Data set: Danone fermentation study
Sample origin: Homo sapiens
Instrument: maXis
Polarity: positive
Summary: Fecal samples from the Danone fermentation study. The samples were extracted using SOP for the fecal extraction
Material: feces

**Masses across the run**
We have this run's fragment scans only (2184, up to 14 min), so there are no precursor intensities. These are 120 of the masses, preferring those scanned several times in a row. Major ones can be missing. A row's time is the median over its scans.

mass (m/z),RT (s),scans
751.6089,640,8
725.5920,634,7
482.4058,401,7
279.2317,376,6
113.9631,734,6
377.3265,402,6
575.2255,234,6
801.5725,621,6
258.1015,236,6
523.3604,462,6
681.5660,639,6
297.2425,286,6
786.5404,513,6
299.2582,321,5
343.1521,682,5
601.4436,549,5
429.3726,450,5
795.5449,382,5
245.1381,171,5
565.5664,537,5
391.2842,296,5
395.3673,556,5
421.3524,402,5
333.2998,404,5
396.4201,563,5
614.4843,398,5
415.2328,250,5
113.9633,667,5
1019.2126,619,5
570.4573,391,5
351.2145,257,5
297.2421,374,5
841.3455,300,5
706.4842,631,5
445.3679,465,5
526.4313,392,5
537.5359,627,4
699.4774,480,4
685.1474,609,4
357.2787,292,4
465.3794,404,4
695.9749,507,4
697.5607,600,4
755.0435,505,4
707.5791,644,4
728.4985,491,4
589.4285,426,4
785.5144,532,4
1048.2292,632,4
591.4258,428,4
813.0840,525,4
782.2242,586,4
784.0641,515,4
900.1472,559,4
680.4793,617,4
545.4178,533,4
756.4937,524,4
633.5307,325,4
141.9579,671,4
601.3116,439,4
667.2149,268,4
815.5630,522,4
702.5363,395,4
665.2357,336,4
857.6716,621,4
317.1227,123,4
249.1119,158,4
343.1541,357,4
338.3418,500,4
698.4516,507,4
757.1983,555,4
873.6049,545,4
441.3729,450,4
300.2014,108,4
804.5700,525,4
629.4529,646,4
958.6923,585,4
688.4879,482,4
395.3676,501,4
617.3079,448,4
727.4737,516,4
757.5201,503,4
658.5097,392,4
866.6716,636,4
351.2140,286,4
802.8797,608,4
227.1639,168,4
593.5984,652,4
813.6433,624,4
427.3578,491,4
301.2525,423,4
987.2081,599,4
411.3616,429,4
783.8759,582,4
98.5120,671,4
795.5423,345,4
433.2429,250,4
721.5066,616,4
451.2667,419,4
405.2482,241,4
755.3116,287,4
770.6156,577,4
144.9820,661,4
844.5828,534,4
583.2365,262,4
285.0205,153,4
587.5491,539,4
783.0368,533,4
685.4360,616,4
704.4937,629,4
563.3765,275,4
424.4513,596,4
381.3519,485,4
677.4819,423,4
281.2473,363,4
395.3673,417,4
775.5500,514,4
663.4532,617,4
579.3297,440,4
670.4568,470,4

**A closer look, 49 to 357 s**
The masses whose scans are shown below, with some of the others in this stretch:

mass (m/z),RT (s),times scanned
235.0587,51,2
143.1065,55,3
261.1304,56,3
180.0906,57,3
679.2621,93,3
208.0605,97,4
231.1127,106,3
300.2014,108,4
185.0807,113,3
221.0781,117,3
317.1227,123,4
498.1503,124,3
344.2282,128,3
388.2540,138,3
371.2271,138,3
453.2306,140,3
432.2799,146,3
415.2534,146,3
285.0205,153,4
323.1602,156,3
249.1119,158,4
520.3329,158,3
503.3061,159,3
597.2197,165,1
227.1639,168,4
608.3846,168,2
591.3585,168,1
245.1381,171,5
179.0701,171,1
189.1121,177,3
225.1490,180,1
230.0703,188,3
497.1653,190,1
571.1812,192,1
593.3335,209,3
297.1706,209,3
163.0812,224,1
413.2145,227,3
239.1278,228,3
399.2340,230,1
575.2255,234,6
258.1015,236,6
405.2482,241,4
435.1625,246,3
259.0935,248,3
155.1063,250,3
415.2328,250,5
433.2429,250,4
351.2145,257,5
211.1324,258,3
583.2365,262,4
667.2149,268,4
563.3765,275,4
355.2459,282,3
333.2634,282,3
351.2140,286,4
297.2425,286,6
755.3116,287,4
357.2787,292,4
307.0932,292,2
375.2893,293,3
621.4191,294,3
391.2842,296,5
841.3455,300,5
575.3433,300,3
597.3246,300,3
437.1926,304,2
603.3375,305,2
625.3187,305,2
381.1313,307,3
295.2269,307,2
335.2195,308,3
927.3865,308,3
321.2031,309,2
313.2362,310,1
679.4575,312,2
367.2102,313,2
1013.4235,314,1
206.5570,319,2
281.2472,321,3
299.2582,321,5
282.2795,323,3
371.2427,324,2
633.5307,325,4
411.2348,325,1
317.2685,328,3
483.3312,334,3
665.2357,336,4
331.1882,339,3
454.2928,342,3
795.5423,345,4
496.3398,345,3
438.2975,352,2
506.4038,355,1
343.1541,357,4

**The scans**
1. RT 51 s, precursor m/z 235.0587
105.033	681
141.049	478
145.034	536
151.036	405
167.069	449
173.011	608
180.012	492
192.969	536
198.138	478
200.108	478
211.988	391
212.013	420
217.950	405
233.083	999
Best ion formula, uncertain: C10H12NaO5+. This ion alone may not settle the call.

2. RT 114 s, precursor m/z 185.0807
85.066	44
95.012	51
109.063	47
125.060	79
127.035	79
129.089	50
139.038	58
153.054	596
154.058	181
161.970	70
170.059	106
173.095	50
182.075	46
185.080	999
C9H13O4+; most likely C9H12O4 as [M+H]+. No structure assigned. Class: Phenols.
Peaks: 185.080 precursor | 153.054 C8H9O3+ (CH4O lost) | 139.038 C7H7O3+ (C2H6O lost) | 125.060 C7H9O2+ (C2H4O2 lost) | 95.012 C5H3O2+ (C4H10O2 lost)
Candidates for C9H12O4 [M+H]+, with the chance of each: 25% 3,4,5-Trimethoxyphenol, COc1cc(O)cc(OC)c1OC | 11% 2,4,5-trimethoxyphenol, COc1cc(OC)c(OC)cc1O | 7% 2,3,5-trimethoxyphenol, COc1cc(O)c(OC)c(OC)c1 | 5% 2,4,6-Trimethoxyphenol, COc1cc(OC)c(O)c(OC)c1 | 52% other

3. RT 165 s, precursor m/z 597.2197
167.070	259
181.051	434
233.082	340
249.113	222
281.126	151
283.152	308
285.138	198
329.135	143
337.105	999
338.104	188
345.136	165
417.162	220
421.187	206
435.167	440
Best formula C32H31F3N2O6 as [M+H]+; not identified further.
Peaks: 435.167 C26H22F3N2O+ | 421.187 C26H24F3N2+ | 338.104 C16H17FNO6+ | 281.126 C15H16F3N2+ | 181.051 C6H10FO5+ | 167.070 C9H11O3+

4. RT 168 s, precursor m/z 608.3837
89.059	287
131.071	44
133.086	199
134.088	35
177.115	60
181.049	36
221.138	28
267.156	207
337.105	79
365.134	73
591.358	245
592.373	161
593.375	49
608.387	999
The ion is C26H58NO14+.
Peaks: 608.387 precursor | 591.358 C26H55O14+ (NH3 lost) | 221.138 C10H21O5+ | 181.049 C9H9O4+ | 177.115 C11H15NO+• | 133.086 C6H13O3+ | 89.059 C4H9O2+

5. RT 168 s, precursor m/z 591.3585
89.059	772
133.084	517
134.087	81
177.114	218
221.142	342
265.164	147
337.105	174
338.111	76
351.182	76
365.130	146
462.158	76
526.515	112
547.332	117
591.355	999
[M+H]+ of C26H54O14, probably HO-PEG13-OH, OCCOCCOCCOCCOCCOCCOCCOCCOCCOCCOCCOCCOCCO.

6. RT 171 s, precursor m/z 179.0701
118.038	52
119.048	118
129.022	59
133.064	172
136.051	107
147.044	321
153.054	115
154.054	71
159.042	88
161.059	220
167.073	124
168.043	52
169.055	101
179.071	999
C10H11O3+; most likely C10H10O3 as [M+H]+. No structure assigned.
Peaks: 179.071 precursor | 161.059 C10H9O2+ (H2O lost) | 153.054 C8H9O3+ (C2H2 lost) | 147.044 C9H7O2+ (CH4O lost) | 136.051 C8H8O2+• | 133.064 C9H9O+ (CH2O2 lost)
Candidates for C10H10O3 [M+H]+, with the chance of each: 13% 3-(3-hydroxy-4-methoxyphenyl)prop-2-enal, COc1ccc(C=CC=O)cc1O | 9% 3-(2-hydroxy-3-methoxyphenyl)prop-2-enal, COc1cccc(C=CC=O)c1O | 7% 5-methoxy-2-methylidene-3H-1-benzofuran-3-ol, C=C1Oc2ccc(OC)cc2C1O | 4% Coniferyl aldehyde, COc1cc(C=CC=O)ccc1O | 67% other

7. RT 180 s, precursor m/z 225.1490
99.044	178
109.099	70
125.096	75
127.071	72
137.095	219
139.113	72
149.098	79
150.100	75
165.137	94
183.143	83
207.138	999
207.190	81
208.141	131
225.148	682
The ion is C13H21O3+.
Peaks: 225.148 precursor | 207.138 C13H19O2+ (H2O lost) | 125.096 C8H13O+ | 99.044 C5H7O2+

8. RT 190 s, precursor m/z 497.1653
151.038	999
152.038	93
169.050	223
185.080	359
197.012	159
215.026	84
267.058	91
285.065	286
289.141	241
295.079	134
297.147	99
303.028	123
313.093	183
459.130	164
C23H29O12+; most likely C23H28O12 as [M+H]+. No structure assigned.
Peaks: 313.093 C14H17O8+ | 297.147 C19H21O3+ | 295.079 C14H15O7+ | 185.080 C9H13O4+ | 169.050 C8H9O4+ | 151.038 C8H7O3+
Candidates for C23H28O12 [M+H]+, with the chance of each: 45% COc1cc(C(=O)OCC2OC(Oc3cc(OC)c(OC)c(OC)c3)C(O)C(O)C2O)ccc1O | 55% other

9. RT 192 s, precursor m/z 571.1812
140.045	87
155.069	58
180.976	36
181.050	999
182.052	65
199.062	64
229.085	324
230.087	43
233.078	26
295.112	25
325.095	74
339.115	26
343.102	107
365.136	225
[M+H]+ of C29H30O12; a weak lead is COc1cc(C(=O)OCC2OC(Oc3cc(O)cc(C=Cc4ccc(O)cc4)c3)C(O)C(O)C2O)cc(OC)c1O or something close to it. Class: Stilbenes.
Peaks: 365.136 C22H21O5+ | 343.102 C15H19O9+ | 229.085 C14H13O3+ | 181.050 C9H9O4+ | 155.069 C8H11O3+
Candidates for C29H30O12 [M+H]+, with the chance of each: 36% COc1cc(C(=O)OCC2OC(Oc3cc(O)cc(C=Cc4ccc(O)cc4)c3)C(O)C(O)C2O)cc(OC)c1O | 4% COc1cc(C(=O)OCC2OC(Oc3ccc(C=Cc4cc(O)cc(O)c4)cc3)C(O)C(O)C2O)cc(OC)c1O (in silico) | 60% other

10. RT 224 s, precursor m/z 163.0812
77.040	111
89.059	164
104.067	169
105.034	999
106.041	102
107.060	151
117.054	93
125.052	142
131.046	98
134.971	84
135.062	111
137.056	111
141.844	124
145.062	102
Fragments with one fitting formula: 117.054 C5H9O3+.

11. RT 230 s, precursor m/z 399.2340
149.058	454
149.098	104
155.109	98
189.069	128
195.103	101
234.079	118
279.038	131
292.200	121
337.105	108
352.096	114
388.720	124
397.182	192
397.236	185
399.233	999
Best ion formula, uncertain: C19H36NaO7+. This ion alone may not settle the call.

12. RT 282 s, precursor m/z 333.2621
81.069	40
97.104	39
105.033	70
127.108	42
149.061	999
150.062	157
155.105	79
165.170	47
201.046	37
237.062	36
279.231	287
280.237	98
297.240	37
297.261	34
Best ion formula, uncertain: C18H37O5+. A better scan would help confirm this.

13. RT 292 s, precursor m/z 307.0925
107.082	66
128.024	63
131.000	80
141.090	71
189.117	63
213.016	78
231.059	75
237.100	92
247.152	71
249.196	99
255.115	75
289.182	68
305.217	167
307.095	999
Best ion formula, uncertain: C17H16NaO4+. A better scan would help confirm this.

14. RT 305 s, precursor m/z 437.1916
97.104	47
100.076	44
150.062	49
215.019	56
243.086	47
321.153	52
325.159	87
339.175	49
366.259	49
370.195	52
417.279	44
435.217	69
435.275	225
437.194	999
Best ion formula, uncertain: C24H30NaO6+. A better scan would help confirm this.

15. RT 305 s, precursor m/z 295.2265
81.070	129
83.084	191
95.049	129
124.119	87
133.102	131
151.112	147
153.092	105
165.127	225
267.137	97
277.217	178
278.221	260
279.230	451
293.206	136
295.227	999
The ion is C18H31O3+.

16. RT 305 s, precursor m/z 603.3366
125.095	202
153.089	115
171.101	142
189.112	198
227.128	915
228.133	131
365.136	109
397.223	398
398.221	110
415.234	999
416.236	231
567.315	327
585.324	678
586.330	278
Best ion formula, uncertain: C30H51O12+.
Peaks: 585.324 C30H49O11+ (H2O lost) | 567.315 C30H47O10+ (2 H2O lost) | 415.234 C21H35O8+ | 397.223 C21H33O7+ | 227.128 C12H19O4+ | 189.112 C9H17O4+ | 171.101 C9H15O3+ | 125.095 C8H13O+

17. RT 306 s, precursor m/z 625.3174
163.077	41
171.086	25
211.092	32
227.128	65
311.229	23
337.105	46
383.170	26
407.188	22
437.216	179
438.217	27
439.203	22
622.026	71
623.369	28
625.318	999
Best ion formula, uncertain: C30H50NaO12+. A better scan would help confirm this.

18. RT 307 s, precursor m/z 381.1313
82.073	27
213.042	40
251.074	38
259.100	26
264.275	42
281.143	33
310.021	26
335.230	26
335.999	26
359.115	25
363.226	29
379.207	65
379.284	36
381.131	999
Best ion formula, uncertain: C20H22NaO6+. A better scan would help confirm this.

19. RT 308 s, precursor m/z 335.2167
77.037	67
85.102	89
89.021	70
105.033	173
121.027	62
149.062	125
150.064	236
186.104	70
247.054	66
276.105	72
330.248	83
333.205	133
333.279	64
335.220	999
Unknown.

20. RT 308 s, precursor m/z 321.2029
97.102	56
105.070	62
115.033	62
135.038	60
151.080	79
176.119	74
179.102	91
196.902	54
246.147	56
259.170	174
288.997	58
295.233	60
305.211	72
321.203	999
The ion is C17H30NaO4+. This ion alone may not settle the call.

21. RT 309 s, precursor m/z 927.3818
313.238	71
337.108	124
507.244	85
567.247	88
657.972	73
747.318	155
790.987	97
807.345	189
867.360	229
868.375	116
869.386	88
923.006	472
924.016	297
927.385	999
Mass differences fit C2H4O2 to 867.360, C6H12O6 to 747.318.

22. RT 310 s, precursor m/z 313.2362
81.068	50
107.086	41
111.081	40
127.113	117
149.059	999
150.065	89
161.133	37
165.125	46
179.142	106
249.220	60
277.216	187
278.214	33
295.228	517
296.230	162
C18H33O4+; most likely C18H32O4 as [M+H]+. No structure assigned.
Peaks: 295.228 C18H31O3+ (H2O lost) | 277.216 C18H29O2+ (2 H2O lost) | 249.220 C17H29O+ (CH2O2 + H2O lost) | 179.142 C12H19O+ | 149.059 C9H9O2+ | 107.086 C8H11+

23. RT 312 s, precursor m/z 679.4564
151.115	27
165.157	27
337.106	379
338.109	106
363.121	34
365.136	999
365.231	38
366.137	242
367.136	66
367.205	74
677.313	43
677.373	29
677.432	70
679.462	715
Best ion formula, uncertain: C33H68NaO12+. This ion alone may not settle the call.

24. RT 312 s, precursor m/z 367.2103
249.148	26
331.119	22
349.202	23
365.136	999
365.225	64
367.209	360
Best ion formula, uncertain: C20H31O6+. This ion alone may not settle the call. Some main peaks are unassigned, so the spectrum may be mixed.

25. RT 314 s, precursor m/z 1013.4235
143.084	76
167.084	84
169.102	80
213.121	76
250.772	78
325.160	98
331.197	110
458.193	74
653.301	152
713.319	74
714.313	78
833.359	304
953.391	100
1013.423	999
Best ion formula, uncertain: C46H70NaO23+. A better scan would help confirm this.
Peaks: 1013.423 precursor | 953.391 C44H66NaO21+ (C2H4O2 lost) | 458.193 C25H30O8+• | 325.160 C15H26NaO6+ | 169.102 C13H13+

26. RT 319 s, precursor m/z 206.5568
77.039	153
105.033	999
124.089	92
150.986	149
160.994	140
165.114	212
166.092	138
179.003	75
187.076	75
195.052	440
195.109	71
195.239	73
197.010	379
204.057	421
No confident match or formula.

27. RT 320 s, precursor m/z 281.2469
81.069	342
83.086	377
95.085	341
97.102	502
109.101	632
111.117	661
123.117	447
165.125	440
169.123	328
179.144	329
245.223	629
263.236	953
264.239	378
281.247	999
The ion is C18H33O2+. A better scan would help confirm this.

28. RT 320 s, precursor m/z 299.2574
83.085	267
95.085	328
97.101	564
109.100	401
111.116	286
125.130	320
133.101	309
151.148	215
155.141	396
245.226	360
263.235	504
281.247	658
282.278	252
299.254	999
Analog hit: FA 18:2 | [M+H]+ | delta +18.0106 | +H2O. Ion formula C18H35O3+. The formula is firmer than the structure.
Peaks: 299.254 precursor | 281.247 C18H33O2+ (H2O lost) | 263.235 C18H31O+ (2 H2O lost) | 245.226 C18H29+ (3 H2O lost) | 151.148 C11H19+ | 133.101 C10H13+ | 111.116 C8H15+ | 109.100 C8H13+ | 97.101 C7H13+ | 95.085 C7H11+ | 83.085 C6H11+

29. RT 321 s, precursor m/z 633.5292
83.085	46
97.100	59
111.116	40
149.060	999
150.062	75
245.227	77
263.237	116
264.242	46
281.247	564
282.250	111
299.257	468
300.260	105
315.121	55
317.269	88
Best ion formula, uncertain: C36H73O8+.
Peaks: 317.269 C18H37O4+ | 299.257 C18H35O3+ | 281.247 C18H33O2+ | 263.237 C18H31O+ | 149.060 C9H9O2+ | 97.100 C7H13+ | 83.085 C6H11+

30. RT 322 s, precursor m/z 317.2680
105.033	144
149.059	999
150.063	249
C18H37O4+; most likely C18H36O4 as [M+H]+. No structure assigned.

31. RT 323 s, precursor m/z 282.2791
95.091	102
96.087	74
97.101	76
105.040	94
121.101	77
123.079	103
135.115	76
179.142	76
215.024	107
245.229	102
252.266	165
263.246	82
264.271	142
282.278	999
Best ion formula, uncertain: C18H36NO+.

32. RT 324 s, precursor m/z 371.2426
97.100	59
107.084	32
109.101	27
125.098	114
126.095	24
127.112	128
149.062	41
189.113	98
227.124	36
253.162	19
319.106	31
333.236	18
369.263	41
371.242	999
Best ion formula, uncertain: C20H35O6+. A better scan would help confirm this.

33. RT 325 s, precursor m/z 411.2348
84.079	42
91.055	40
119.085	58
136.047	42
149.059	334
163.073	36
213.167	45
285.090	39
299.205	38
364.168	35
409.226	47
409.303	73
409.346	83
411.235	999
Fragments with one fitting formula: 119.085 C9H11+.

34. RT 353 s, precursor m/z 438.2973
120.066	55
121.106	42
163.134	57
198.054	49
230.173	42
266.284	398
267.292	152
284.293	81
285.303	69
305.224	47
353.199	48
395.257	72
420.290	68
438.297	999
The ion is C21H45NO6P+.
Peaks: 438.297 precursor | 395.257 C19H40O6P+ (C2H5N lost) | 305.224 C16H34O3P+ | 284.293 C18H38NO+ | 266.284 C18H36N+ | 163.134 C11H17N+• | 120.066 C4H10NO3+

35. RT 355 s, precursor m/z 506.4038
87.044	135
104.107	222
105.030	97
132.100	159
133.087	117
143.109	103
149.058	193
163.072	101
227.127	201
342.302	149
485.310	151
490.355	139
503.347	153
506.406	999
Fragments with one fitting formula: 104.107 C5H14NO+, 87.044 C4H7O2+. Often a marker: 104.107 (choline); isomers are possible.

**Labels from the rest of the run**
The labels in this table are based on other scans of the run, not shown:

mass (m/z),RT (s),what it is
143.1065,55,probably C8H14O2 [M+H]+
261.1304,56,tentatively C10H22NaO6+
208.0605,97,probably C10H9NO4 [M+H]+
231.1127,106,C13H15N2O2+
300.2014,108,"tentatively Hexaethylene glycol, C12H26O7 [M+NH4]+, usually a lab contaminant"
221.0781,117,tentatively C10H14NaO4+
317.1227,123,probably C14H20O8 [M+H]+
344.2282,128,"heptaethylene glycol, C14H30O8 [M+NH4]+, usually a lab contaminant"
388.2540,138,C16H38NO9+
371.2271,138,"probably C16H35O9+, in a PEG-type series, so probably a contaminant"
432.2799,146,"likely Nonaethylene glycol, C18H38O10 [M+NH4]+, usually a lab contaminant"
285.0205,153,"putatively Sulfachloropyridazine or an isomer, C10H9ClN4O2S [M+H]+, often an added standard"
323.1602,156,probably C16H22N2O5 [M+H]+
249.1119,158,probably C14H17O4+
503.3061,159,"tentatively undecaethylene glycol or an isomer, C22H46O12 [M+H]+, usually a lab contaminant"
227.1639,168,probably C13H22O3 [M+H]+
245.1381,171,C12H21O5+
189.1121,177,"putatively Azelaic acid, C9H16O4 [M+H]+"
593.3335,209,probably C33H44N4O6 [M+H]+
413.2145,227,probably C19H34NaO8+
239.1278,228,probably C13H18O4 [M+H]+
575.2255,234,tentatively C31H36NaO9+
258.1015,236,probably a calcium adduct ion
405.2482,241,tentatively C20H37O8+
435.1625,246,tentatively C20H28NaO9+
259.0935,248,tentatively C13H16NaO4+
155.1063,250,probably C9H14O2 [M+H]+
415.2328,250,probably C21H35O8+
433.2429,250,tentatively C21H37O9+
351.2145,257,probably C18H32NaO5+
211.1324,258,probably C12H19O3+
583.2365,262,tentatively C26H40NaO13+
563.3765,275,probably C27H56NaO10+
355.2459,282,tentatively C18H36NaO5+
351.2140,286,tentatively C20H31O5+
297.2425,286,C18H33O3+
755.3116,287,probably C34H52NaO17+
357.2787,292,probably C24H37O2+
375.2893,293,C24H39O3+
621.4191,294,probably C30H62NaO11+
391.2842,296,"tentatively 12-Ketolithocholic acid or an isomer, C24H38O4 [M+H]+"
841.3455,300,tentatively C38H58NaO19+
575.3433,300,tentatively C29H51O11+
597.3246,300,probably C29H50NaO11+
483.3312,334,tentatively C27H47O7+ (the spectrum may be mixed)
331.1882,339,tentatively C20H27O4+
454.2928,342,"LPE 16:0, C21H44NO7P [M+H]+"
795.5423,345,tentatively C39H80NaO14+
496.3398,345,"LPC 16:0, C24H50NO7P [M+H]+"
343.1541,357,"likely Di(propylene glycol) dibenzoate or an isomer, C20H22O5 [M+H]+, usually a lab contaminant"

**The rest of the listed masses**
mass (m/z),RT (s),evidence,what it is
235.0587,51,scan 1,tentatively C10H12NaO5+
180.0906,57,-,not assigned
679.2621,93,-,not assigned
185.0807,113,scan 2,probably C9H12O4 [M+H]+
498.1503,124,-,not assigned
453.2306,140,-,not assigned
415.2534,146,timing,"probably [M+H]+ of the molecule that gives 432.2799 (likely Nonaethylene glycol), usually a lab contaminant"
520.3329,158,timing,"probably [M+NH4]+ of the molecule that gives 503.3061 (tentatively undecaethylene glycol or an isomer), usually a lab contaminant"
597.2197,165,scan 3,probably C32H31F3N2O6 [M+H]+
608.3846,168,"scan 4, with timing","probably [M+NH4]+ of the molecule that gives 591.3585 (likely HO-PEG13-OH), usually a lab contaminant"
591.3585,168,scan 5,"likely HO-PEG13-OH, C26H54O14 [M+H]+, usually a lab contaminant"
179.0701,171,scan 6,probably C10H10O3 [M+H]+
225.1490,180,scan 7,C13H21O3+
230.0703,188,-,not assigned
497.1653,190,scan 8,probably C23H28O12 [M+H]+
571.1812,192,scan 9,"tentatively COc1cc(C(=O)OCC2OC(Oc3cc(O)cc(C=Cc4ccc(O)cc4)c3)C(O)C(O)C2O)cc(OC)c1O or an isomer, C29H30O12 [M+H]+"
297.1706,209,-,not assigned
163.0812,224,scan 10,not assigned
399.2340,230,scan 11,tentatively C19H36NaO7+
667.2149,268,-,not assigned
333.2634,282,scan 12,tentatively C18H37O5+
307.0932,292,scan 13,tentatively C17H16NaO4+
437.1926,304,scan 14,tentatively C24H30NaO6+
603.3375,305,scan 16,tentatively C30H51O12+
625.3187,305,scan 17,tentatively C30H50NaO12+
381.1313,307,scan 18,tentatively C20H22NaO6+
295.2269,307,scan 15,probably C18H31O3+
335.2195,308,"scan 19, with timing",probably [M+Na]+ of the molecule that gives 313.2362 (C18H32O4)
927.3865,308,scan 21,not assigned
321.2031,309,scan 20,probably C17H30NaO4+
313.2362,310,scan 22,probably C18H32O4 [M+H]+
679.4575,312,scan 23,tentatively C33H68NaO12+
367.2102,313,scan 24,tentatively C20H31O6+ (the spectrum may be mixed)
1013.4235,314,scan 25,tentatively C46H70NaO23+
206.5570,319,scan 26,not assigned
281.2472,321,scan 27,probably C18H33O2+
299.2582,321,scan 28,C18H35O3+
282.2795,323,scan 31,tentatively C18H36NO+
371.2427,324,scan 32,tentatively C20H35O6+
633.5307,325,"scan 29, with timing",probably [2M+H]+ of the molecule that gives 317.2685 (C18H36O4)
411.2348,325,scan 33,not assigned
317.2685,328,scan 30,probably C18H36O4 [M+H]+
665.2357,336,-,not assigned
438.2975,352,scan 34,C21H45NO6P+
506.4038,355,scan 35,not assigned

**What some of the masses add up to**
- At 146 s, 2 masses probably come from one molecule, likely Nonaethylene glycol (C18H38O10), usually a lab contaminant: 432.2799 [M+NH4]+ and 415.2534 [M+H]+.
- At 159 s, 2 masses probably come from one molecule, tentatively undecaethylene glycol or an isomer (C22H46O12), usually a lab contaminant: 503.3061 [M+H]+ and 520.3329 [M+NH4]+.
- At 168 s, 2 masses probably come from one molecule, likely HO-PEG13-OH (C26H54O14), usually a lab contaminant: 591.3585 [M+H]+ and 608.3846 [M+NH4]+.
- At 310 s, 2 masses probably come from one molecule, C18H32O4: 313.2362 [M+H]+ and 335.2195 [M+Na]+.
- At 328 s, 2 masses probably come from one molecule, C18H36O4: 317.2685 [M+H]+ and 633.5307 [2M+H]+.